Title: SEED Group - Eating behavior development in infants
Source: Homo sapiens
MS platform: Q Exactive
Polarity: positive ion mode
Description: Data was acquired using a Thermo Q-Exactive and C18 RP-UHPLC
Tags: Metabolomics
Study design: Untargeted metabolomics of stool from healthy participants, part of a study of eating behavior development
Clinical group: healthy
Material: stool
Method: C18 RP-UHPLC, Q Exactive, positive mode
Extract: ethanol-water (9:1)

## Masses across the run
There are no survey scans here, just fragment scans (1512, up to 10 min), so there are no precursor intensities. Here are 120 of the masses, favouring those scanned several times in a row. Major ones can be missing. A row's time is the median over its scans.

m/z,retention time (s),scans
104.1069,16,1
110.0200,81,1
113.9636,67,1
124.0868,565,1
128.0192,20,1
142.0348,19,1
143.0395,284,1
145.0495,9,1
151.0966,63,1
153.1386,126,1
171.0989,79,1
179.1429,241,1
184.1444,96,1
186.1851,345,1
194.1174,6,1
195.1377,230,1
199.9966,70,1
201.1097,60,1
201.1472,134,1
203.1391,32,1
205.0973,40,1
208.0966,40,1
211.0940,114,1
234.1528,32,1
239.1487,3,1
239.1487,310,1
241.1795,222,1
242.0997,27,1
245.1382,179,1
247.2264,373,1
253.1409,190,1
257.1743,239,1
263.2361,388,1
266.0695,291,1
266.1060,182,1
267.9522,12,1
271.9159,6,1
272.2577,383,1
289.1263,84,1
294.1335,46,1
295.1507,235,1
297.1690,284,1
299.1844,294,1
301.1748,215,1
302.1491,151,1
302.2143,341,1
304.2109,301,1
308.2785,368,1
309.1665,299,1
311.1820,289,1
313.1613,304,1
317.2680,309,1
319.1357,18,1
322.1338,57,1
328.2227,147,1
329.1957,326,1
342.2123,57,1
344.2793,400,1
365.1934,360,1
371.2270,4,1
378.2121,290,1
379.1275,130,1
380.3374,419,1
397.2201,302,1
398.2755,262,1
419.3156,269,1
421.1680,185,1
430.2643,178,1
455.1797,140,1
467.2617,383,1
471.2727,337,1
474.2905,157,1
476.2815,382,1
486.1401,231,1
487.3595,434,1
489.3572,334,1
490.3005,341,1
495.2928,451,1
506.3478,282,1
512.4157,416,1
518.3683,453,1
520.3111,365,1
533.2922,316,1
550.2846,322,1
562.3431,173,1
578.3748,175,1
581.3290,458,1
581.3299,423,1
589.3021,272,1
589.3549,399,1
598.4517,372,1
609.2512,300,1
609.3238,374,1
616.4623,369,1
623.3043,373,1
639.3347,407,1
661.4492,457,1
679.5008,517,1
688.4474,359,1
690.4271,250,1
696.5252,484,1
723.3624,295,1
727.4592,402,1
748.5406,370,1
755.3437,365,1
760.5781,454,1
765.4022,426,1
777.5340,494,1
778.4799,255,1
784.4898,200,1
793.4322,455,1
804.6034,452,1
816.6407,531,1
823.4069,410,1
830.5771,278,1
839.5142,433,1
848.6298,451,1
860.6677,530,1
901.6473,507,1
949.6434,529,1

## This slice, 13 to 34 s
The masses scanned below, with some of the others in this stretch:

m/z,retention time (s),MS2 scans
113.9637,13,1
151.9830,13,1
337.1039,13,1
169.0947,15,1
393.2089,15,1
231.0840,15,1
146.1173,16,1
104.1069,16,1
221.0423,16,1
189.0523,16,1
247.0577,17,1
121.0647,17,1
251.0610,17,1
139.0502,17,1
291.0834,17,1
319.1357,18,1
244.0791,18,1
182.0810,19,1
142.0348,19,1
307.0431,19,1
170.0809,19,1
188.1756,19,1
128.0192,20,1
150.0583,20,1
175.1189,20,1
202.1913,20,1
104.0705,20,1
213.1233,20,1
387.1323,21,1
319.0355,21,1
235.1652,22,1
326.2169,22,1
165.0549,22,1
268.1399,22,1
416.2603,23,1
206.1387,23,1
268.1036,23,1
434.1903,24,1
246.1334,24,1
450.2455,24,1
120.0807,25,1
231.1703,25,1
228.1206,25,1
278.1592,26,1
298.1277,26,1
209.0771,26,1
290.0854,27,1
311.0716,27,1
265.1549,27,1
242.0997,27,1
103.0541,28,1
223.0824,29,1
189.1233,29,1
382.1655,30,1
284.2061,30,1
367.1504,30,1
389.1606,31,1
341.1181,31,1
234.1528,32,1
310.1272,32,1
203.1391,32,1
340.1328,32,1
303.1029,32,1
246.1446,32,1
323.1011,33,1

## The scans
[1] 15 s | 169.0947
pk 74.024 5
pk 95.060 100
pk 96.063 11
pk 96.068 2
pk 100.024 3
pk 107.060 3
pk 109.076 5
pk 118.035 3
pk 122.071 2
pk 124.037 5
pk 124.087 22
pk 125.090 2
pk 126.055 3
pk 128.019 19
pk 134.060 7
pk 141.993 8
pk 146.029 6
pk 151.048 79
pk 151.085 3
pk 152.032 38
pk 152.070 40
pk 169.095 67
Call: Small ions: 124.087 C6H10N3+, 95.060 C5H7N2+, 74.024 C2H4NO2+.

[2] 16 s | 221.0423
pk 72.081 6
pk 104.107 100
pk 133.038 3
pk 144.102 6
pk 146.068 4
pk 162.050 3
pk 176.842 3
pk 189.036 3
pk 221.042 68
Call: Small ions: 72.081 C4H10N+.

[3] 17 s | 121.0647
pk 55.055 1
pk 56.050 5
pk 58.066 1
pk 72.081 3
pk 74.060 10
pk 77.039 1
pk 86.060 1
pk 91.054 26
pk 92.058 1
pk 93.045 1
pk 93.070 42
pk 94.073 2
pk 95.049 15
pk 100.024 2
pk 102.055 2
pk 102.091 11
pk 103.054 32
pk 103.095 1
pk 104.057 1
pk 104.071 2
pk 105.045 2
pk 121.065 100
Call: Ion formula C8H9O+; adduct and structure open.
Peaks: 121.065 C8H9O+ (precursor); 103.054 C8H7+ loss of H2O; 95.049 C6H7O+ loss of C2H2; 93.070 C7H9+ loss of CO; 91.054 C7H7+ loss of CH2O

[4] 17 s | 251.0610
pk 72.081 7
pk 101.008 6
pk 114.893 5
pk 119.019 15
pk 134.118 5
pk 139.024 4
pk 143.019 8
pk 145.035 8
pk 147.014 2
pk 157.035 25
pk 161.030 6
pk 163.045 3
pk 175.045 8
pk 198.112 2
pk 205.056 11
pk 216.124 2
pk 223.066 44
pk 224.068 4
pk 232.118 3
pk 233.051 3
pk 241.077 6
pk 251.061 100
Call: Losses from the precursor: CO to 223.066, CH2O2 to 205.056, C5H8O4 to 119.019.

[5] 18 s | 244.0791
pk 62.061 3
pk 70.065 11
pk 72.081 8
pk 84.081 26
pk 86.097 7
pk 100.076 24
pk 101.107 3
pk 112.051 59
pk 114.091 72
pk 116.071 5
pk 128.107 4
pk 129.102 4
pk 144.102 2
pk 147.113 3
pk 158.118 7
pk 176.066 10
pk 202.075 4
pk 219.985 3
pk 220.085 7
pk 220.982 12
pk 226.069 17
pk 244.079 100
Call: Ion C8H15NNaO6+, likely [M+Na]+ of C8H15NO6; structure open.
Peaks: 244.079 C8H15NNaO6+ (precursor); 226.069 C8H13NNaO5+ loss of H2O; 116.071 C5H10NO2+ loss of C3H5NaO4; 114.091 C6H12NO+ loss of C2H3NaO5; 100.076 C5H10NO+ loss of C3H5NaO5; 86.097 C5H12N+ loss of C3H3NaO6; 84.081 C5H10N+ loss of C3H5NaO6; 72.081 C4H10N+ loss of C4H5NaO6; 70.065 C4H8N+ loss of C4H7NaO6; 62.061 C2H8NO+ loss of C6H7NaO5
Possible structures for C8H15NO6 [M+Na]+ (probability): N-Acetyl-D-Mannosamine, CC(=O)NC(C=O)C(O)C(O)C(O)CO (0.18); N-acetylglucosamine, CC(=O)NC1C(O)OC(CO)C(O)C1O (0.10); something else (0.72)

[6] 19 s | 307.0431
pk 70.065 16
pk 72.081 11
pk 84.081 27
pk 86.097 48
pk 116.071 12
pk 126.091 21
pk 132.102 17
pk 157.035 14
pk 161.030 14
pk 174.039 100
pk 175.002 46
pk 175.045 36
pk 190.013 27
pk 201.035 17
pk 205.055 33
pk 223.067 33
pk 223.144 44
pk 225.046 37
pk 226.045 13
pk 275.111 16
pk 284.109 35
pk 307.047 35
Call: Losses from the precursor: C5H8O4 to 175.002. Small ions: 116.071 C5H10NO2+, 86.097 C5H12N+, 84.081 C5H10N+, 72.081 C4H10N+, 70.065 C4H8N+. Possible markers: 86.097 (leucine or isoleucine immonium), 84.081 (lysine or pipecolate immonium), 70.065 (proline immonium).

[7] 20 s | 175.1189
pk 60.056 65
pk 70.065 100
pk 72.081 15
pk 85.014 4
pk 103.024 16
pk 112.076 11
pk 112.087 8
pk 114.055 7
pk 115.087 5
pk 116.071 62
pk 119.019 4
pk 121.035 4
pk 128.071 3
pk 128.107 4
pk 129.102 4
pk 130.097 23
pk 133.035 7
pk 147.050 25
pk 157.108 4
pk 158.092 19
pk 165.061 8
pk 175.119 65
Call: Ion C6H15N4O2+, likely [M+H]+ of C6H14N4O2; structure open.
Peaks: 175.119 C6H15N4O2+ (precursor); 158.092 C6H12N3O2+ loss of NH3; 157.108 C6H13N4O+ loss of H2O; 130.097 C5H12N3O+ loss of CH3NO; 116.071 C5H10NO2+ loss of CH5N3; 115.087 C5H11N2O+ loss of CH4N2O; 114.055 C5H8NO2+ loss of CH7N3; 112.087 C5H10N3+ loss of CH5NO2; 72.081 C4H10N+ loss of C2H5N3O2; 70.065 C4H8N+ loss of C2H7N3O2
Possible structures for C6H14N4O2 [M+H]+ (probability): Arginine, NC(N)=NCCCC(N)C(=O)O (0.17); something else (0.83)

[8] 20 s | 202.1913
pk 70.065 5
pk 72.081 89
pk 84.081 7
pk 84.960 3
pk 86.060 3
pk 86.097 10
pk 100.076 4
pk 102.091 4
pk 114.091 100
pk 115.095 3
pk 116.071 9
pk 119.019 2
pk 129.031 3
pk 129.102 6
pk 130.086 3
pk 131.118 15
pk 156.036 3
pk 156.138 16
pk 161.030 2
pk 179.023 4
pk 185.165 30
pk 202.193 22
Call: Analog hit: N1-Acetylspermidine | CC(=O)NCCCNCCCCN | [M+H]+ | delta +14.0157 | +CH2. (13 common, 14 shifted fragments) Ion C10H24N3O+, neutral C10H23N3O. Probably one more CH2 (methylated form or homolog); the site is not known. The link is tentative.
Peaks: 202.193 C10H24N3O+ (precursor); 185.165 C10H21N2O+ loss of NH3; 156.138 C9H18NO+ loss of CH6N2; 131.118 C6H15N2O+ loss of C4H9N; 129.102 C6H13N2O+ loss of C4H11N; 114.091 C6H12NO+ loss of C4H12N2; 100.076 C5H10NO+ loss of C5H14N2; 86.097 C5H12N+ loss of C5H12N2O; 86.060 C4H8NO+ loss of C6H16N2; 84.081 C5H10N+ loss of C5H14N2O; 72.081 C4H10N+ loss of C6H14N2O; 70.065 C4H8N+ loss of C6H16N2O

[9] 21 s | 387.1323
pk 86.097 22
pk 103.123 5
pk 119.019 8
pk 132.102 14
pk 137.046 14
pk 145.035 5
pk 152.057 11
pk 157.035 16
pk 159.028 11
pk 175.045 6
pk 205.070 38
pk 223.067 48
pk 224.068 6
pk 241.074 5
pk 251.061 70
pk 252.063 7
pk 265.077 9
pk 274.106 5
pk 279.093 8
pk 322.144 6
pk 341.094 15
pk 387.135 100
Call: Small ions: 137.046 C5H5N4O+, 132.102 C6H14NO2+, 103.123 C5H15N2+, 86.097 C5H12N+. Possible markers: 86.097 (leucine or isoleucine immonium).

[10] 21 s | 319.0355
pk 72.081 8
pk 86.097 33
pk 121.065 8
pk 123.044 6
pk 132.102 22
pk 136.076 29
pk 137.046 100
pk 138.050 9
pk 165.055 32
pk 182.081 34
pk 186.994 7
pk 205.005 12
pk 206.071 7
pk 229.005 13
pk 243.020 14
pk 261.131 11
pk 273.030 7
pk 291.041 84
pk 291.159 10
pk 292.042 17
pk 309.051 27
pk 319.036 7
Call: Losses from the precursor: CO to 291.041. Small ions: 137.046 C5H5N4O+, 123.044 C7H7O2+, 121.065 C8H9O+, 86.097 C5H12N+, 72.081 C4H10N+. Possible markers: 86.097 (leucine or isoleucine immonium). Ranked ion formulas (unconfirmed): C11H13Cl2N4O3+, score 0.14.

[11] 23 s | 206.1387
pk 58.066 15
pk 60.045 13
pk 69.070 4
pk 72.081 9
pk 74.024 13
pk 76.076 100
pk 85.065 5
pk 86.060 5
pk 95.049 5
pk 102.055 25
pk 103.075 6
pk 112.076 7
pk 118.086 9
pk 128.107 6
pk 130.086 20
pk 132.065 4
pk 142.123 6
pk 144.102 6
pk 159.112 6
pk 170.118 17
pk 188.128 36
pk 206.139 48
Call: [M+H]+ of C9H19NO4. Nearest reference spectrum Dexpanthenol, N(CCCO)C(=O)C(O)C(C)(C)CO; the fit is partial, so an isomer is as likely.
Peaks: 206.139 C9H20NO4+ (precursor); 188.128 C9H18NO3+ loss of H2O; 170.118 C9H16NO2+ loss of 2 H2O; 142.123 C8H16NO+ loss of CH2O2 + H2O; 103.075 C5H11O2+ loss of C4H9NO2; 102.055 C4H8NO2+ loss of C5H12O2; 95.049 C6H7O+; 86.060 C4H8NO+ loss of C5H12O3; 85.065 C5H9O+ loss of C4H11NO3; 76.076 C3H10NO+ loss of C6H10O3; 74.024 C2H4NO2+ loss of C7H16O2; 69.070 C5H9+ loss of C4H11NO4; 58.066 C3H8N+ loss of C6H12O4

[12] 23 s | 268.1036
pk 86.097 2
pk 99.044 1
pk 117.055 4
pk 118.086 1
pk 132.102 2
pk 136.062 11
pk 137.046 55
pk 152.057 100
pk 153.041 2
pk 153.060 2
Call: Ion C10H14N5O4+, likely [M+H]+ of C10H13N5O4; structure open.
Peaks: 152.057 C5H6N5O+ loss of C5H8O3; 137.046 C5H5N4O+ loss of C5H9NO3; 136.062 C5H6N5+ loss of C5H8O4
Possible structures for C10H13N5O4 [M+H]+ (probability): 2'-Deoxyguanosine, N=c1nc(O)c2ncn(C3CC(O)C(CO)O3)c2[nH]1 (0.14); something else (0.86)

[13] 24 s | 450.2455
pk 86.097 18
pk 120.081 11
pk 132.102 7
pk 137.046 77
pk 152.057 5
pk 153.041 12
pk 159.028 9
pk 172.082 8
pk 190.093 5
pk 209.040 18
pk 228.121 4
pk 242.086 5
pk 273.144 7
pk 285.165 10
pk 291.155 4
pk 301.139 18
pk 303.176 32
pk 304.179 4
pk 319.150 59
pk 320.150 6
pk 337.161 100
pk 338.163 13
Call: Small ions: 137.046 C5H5N4O+, 132.102 C6H14NO2+, 120.081 C8H10N+, 86.097 C5H12N+. Possible markers: 86.097 (leucine or isoleucine immonium).

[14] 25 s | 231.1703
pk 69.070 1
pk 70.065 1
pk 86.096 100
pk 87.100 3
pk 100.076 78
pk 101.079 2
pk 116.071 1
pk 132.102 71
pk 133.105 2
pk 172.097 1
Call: Ion C11H23N2O3+, likely [M+H]+ of C11H22N2O3; structure open.
Peaks: 132.102 C6H14NO2+ loss of C5H9NO; 100.076 C5H10NO+ loss of C6H13NO2; 86.096 C5H12N+ loss of C6H11NO3
Possible structures for C11H22N2O3 [M+H]+ (probability): 2-(5-aminopentanoylamino)-4-methylpentanoic acid, CC(C)CC(NC(=O)CCCCN)C(=O)O (0.10); 3-methyl-2-[4-(methylamino)butanoylamino]pentanoic acid, CCC(C)C(NC(=O)CCCNC)C(=O)O (0.06); 4-methyl-2-[4-(methylamino)butanoylamino]pentanoic acid, CNCCCC(=O)NC(CC(C)C)C(=O)O (0.03); something else (0.81)

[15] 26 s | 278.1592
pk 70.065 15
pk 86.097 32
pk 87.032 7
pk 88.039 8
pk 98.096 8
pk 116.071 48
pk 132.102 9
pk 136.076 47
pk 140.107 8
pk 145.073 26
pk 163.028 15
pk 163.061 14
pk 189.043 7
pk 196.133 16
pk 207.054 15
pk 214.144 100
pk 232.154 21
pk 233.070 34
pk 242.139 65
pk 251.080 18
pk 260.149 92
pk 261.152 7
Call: Ion C12H24NO6+, likely [M+H]+ of C12H23NO6; structure open.
Peaks: 260.149 C12H22NO5+ loss of H2O; 242.139 C12H20NO4+ loss of 2 H2O; 232.154 C11H22NO4+ loss of CH2O2; 214.144 C11H20NO3+ loss of CH2O2 + H2O; 196.133 C11H18NO2+; 140.107 C8H14NO+ loss of C4H10O5; 136.076 C8H10NO+; 132.102 C6H14NO2+ loss of C6H10O4; 116.071 C5H10NO2+ loss of C7H14O4; 98.096 C6H12N+ loss of C6H12O6; 88.039 C3H6NO2+ loss of C9H18O4; 86.097 C5H12N+ loss of C7H12O6; 70.065 C4H8N+

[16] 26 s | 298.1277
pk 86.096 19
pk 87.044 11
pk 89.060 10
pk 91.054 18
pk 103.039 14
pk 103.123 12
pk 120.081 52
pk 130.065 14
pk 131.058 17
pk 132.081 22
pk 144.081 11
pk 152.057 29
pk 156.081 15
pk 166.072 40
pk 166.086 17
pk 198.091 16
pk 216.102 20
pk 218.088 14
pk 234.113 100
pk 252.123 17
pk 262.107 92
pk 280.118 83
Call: Ion C14H20NO6+, likely [M+H]+ of C14H19NO6; structure open.
Peaks: 280.118 C14H18NO5+ loss of H2O; 262.107 C14H16NO4+ loss of 2 H2O; 252.123 C13H18NO4+ loss of CH2O2; 234.113 C13H16NO3+ loss of CH2O2 + H2O; 216.102 C13H14NO2+; 198.091 C13H12NO+; 166.086 C9H12NO2+ loss of C5H8O4; 156.081 C11H10N+; 144.081 C10H10N+ loss of C4H10O6; 132.081 C9H10N+ loss of C5H10O6; 130.065 C9H8N+ loss of C5H12O6; 120.081 C8H10N+ loss of C6H10O6; 103.039 C4H7O3+ loss of C10H13NO3; 91.054 C7H7+; 89.060 C4H9O2+; 87.044 C4H7O2+; 86.096 C5H12N+
Possible structures for C14H19NO6 [M+H]+ (probability): O=C(O)C(Cc1ccccc1)NCC1(O)OCC(O)C1O (0.24); O=C(O)C(Cc1ccccc1)NCC(=O)C(O)C(O)CO (0.19); something else (0.57)

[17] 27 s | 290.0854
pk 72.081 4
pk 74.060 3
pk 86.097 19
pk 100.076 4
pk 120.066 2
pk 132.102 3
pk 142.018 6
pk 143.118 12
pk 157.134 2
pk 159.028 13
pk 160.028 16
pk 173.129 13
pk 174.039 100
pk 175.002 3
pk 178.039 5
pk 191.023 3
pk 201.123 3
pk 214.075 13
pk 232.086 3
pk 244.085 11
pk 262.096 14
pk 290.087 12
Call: Elutes with scan 12, and the two masses fit one molecule, C10H13N5O4, as [M+H]+ there and [M+Na]+ here. So this ion is probably C10H13N5NaO4+.
Peaks: 290.087 C10H13N5NaO4+ (precursor); 174.039 C5H5N5NaO+ loss of C5H8O3; 159.028 C5H4N4NaO+ loss of C5H9NO3; 100.076 C5H10NO+ loss of C5H3N4NaO3
Possible structures for C10H13N5O4 [M+Na]+ (probability): 2'-Deoxyguanosine, N=c1nc(O)c2ncn(C3CC(O)C(CO)O3)c2[nH]1 (0.22); something else (0.78)

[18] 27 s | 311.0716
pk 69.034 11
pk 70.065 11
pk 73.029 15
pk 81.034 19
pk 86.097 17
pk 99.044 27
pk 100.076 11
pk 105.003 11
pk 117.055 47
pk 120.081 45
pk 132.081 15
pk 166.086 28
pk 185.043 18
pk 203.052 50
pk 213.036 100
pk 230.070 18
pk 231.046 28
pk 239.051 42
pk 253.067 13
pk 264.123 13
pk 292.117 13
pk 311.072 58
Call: Formula only (level 4): C9H14N2O10, [M+H]+.
Peaks: 311.072 C9H15N2O10+ (precursor); 253.067 C7H13N2O8+ loss of C2H2O2; 239.051 C6H11N2O8+ loss of C3H4O2; 231.046 C4H11N2O9+ loss of C5H4O; 213.036 C4H9N2O8+ loss of C5H6O2; 203.052 C3H11N2O8+ loss of C6H4O2; 117.055 C5H9O3+ loss of C4H6N2O7; 100.076 C5H10NO+; 99.044 C5H7O2+; 86.097 C5H12N+; 81.034 C5H5O+; 73.029 C3H5O2+; 70.065 C4H8N+; 69.034 C4H5O+

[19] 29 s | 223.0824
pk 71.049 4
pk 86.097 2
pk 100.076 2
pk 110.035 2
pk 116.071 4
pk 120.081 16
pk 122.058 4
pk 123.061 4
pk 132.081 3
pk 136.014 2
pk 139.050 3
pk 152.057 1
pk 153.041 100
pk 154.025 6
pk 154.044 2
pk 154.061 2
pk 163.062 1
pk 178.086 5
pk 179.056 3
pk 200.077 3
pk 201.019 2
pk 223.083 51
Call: Ion C9H11N4O3+, likely [M+H]+ of C9H10N4O3; structure open.
Peaks: 223.083 C9H11N4O3+ (precursor); 154.025 C5H4N3O3+ loss of C4H7N; 153.041 C5H5N4O2+ loss of C4H6O; 120.081 C8H10N+ loss of CHN3O3; 71.049 C4H7O+ loss of C5H4N4O2
Possible structures for C9H10N4O3 [M+H]+ (probability): 1-(3-oxobutyl)-7,9-dihydropurine-6,8-dione, CC(=O)CCn1cnc2[nH]c(O)nc2c1=O (0.10); 1-(2-oxobutyl)-3,7-dihydropurine-2,6-dione, CCC(=O)Cn1c(=O)[nH]c2nc[nH]c2c1=O (0.05); 9-(3-oxobutyl)-1,7-dihydropurine-6,8-dione, CC(=O)CCn1c(O)nc2c(O)ncnc21 (0.04); something else (0.81)

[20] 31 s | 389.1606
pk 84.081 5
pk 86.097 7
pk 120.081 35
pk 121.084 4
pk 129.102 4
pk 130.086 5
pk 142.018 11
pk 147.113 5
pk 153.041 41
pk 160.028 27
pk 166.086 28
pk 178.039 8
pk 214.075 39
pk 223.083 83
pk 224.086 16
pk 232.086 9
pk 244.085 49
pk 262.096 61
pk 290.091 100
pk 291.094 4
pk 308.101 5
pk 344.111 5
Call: Small ions: 120.081 C8H10N+, 86.097 C5H12N+. Possible markers: 120.081 (phenylalanine immonium).

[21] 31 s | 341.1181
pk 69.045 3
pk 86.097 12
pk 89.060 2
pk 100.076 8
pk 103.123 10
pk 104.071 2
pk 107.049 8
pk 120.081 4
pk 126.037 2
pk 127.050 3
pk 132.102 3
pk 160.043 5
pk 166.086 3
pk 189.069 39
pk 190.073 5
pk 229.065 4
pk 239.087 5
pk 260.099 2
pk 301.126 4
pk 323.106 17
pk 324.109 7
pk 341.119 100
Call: Small ions: 132.102 C6H14NO2+, 127.050 C5H7N2O2+, 120.081 C8H10N+, 107.049 C7H7O+, 104.071 C4H10NO2+, 103.123 C5H15N2+, 100.076 C5H10NO+, 89.060 C4H9O2+, 86.097 C5H12N+, 69.045 C3H5N2+. Possible markers: 86.097 (leucine or isoleucine immonium).

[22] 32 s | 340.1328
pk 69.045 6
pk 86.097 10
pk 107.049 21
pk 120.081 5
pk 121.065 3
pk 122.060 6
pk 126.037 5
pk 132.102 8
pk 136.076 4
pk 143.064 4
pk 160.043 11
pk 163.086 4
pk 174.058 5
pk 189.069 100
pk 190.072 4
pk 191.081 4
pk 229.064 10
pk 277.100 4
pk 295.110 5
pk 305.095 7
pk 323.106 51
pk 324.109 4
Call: [M+H]+ of C15H21N3O4S, probably CC1(C)SC(CNC(=O)C(N)c2ccc(O)cc2)NC1C(=O)O.
Peaks: 323.106 C15H19N2O4S+ loss of NH3; 305.095 C15H17N2O3S+ loss of H2O + NH3; 295.110 C14H19N2O3S+ loss of CH3NO; 277.100 C14H17N2O2S+ loss of CH5NO2; 229.064 C9H13N2O3S+ loss of C6H9NO; 191.081 C10H11N2O2+ loss of C5H11NO2S; 189.069 C7H13N2O2S+ (piece *NCC1NC(C(=O)O)C(C)(C)S1); 174.058 C7H12NO2S+ (piece *CC1NC(C(=O)O)C(C)(C)S1); 163.086 C9H11N2O+ loss of C6H11NO3S; 160.043 C6H10NO2S+ (piece *C1NC(C(=O)O)C(C)(C)S1); 143.064 C6H11N2S+ loss of C9H11NO4; 136.076 C8H10NO+; 132.102 C6H14NO2+; 126.037 C6H8NS+; 122.060 C7H8NO+ (piece *C(N)c1ccc(O)cc1); 120.081 C8H10N+; 107.049 C7H7O+; 86.097 C5H12N+; 69.045 C3H5N2+
Possible structures for C15H21N3O4S [M+H]+ (probability): CC1(C)SC(CNC(=O)C(N)c2ccc(O)cc2)NC1C(=O)O (0.72); something else (0.28)

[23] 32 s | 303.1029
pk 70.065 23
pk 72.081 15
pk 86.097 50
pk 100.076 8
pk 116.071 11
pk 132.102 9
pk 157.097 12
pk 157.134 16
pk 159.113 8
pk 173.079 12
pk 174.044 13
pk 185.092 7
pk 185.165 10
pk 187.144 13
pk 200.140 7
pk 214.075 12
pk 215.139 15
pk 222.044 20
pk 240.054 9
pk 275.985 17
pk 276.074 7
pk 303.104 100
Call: Small ions: 157.134 C8H17N2O+, 157.097 C7H13N2O2+, 132.102 C6H14NO2+, 116.071 C5H10NO2+, 100.076 C5H10NO+, 86.097 C5H12N+, 72.081 C4H10N+, 70.065 C4H8N+. Possible markers: 86.097 (leucine or isoleucine immonium), 70.065 (proline immonium).

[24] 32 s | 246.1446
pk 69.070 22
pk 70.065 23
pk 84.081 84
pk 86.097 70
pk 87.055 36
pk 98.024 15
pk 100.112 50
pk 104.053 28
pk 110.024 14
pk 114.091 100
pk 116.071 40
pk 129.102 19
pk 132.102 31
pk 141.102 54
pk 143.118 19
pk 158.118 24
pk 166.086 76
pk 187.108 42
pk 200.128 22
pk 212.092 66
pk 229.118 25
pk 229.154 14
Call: Ion C10H20N3O4+, likely [M+H]+ of C10H19N3O4; structure open.
Peaks: 229.118 C10H17N2O4+ loss of NH3; 187.108 C8H15N2O3+ loss of C2H5NO; 166.086 C9H12NO2+; 158.118 C8H16NO2+ loss of C2H4N2O2; 143.118 C7H15N2O+ loss of C3H5NO3; 141.102 C7H13N2O+ loss of C3H7NO3; 132.102 C6H14NO2+ loss of C4H6N2O2; 129.102 C6H13N2O+ loss of C4H7NO3; 116.071 C5H10NO2+ loss of C5H10N2O2; 114.091 C6H12NO+ loss of C4H8N2O3; 110.024 C5H4NO2+; 100.112 C6H14N+ loss of C4H6N2O4; 98.024 C4H4NO2+ loss of C6H16N2O2; 87.055 C3H7N2O+ loss of C7H13NO3; 86.097 C5H12N+ loss of C5H8N2O4; 84.081 C5H10N+ loss of C5H10N2O4; 70.065 C4H8N+ loss of C6H12N2O4; 69.070 C5H9+ loss of C5H11N3O4

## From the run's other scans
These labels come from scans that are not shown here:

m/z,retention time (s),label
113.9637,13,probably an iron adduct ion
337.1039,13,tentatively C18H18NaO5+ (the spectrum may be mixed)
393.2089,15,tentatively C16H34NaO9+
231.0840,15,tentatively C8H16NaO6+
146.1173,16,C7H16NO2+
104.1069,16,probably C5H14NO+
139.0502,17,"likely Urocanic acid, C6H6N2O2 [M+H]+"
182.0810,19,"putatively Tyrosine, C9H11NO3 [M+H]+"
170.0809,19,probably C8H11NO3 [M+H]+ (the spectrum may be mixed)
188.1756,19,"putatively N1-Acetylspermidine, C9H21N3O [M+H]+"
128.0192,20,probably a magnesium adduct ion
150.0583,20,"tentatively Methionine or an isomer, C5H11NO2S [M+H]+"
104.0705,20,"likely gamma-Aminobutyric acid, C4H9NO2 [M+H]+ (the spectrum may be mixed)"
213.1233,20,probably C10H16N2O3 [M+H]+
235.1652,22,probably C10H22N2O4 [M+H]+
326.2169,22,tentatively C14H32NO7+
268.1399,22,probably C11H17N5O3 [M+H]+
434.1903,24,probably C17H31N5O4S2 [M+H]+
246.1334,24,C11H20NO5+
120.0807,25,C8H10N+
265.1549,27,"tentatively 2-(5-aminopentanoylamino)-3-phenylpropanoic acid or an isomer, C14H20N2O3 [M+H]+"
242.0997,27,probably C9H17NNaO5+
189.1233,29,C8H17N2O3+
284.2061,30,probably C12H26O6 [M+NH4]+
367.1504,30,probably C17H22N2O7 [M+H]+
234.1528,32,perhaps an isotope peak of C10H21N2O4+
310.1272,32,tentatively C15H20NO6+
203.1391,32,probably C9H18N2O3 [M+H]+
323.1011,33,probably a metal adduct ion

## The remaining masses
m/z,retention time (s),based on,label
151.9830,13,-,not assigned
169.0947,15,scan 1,not assigned
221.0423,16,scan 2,not assigned
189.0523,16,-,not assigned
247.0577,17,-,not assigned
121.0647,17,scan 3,C8H9O+
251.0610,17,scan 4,not assigned
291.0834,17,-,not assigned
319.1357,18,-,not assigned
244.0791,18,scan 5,probably C8H15NO6 [M+Na]+
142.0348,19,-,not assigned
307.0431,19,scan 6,not assigned
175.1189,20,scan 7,probably C6H14N4O2 [M+H]+
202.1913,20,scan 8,probably C10H23N3O [M+H]+
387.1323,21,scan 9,not assigned
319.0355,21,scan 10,not assigned
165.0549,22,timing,probably [M+H-NH3]+ of the molecule that gives 182.0810 (putatively Tyrosine)
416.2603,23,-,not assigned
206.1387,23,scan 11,"tentatively Dexpanthenol or an isomer, C9H19NO4 [M+H]+"
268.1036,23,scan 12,probably C10H13N5O4 [M+H]+
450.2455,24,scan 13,not assigned
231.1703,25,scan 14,probably C11H22N2O3 [M+H]+
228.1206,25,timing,probably [M+Na]+ of the molecule that gives 206.1387 (tentatively Dexpanthenol or an isomer)
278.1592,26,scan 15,probably C12H23NO6 [M+H]+
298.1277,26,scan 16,probably C14H19NO6 [M+H]+
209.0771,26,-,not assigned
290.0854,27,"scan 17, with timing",probably [M+Na]+ of the molecule that gives 268.1036 (C10H13N5O4)
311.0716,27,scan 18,probably C9H14N2O10 [M+H]+
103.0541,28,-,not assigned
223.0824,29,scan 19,probably C9H10N4O3 [M+H]+
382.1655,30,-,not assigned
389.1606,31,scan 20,not assigned
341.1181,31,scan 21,not assigned
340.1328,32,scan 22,"likely CC1(C)SC(CNC(=O)C(N)c2ccc(O)cc2)NC1C(=O)O, C15H21N3O4S [M+H]+"
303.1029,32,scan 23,not assigned
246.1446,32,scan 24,probably C10H19N3O4 [M+H]+

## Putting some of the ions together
- At 19 s, 2 masses probably come from one molecule, putatively Tyrosine (C9H11NO3): 182.0810 [M+H]+ and 165.0549 [M+H-NH3]+.
- At 23 s, 2 masses probably come from one molecule, tentatively Dexpanthenol or an isomer (C9H19NO4): 206.1387 [M+H]+ and 228.1206 [M+Na]+.
- At 23 s, 2 masses probably come from one molecule, C10H13N5O4: 268.1036 [M+H]+ and 290.0854 [M+Na]+.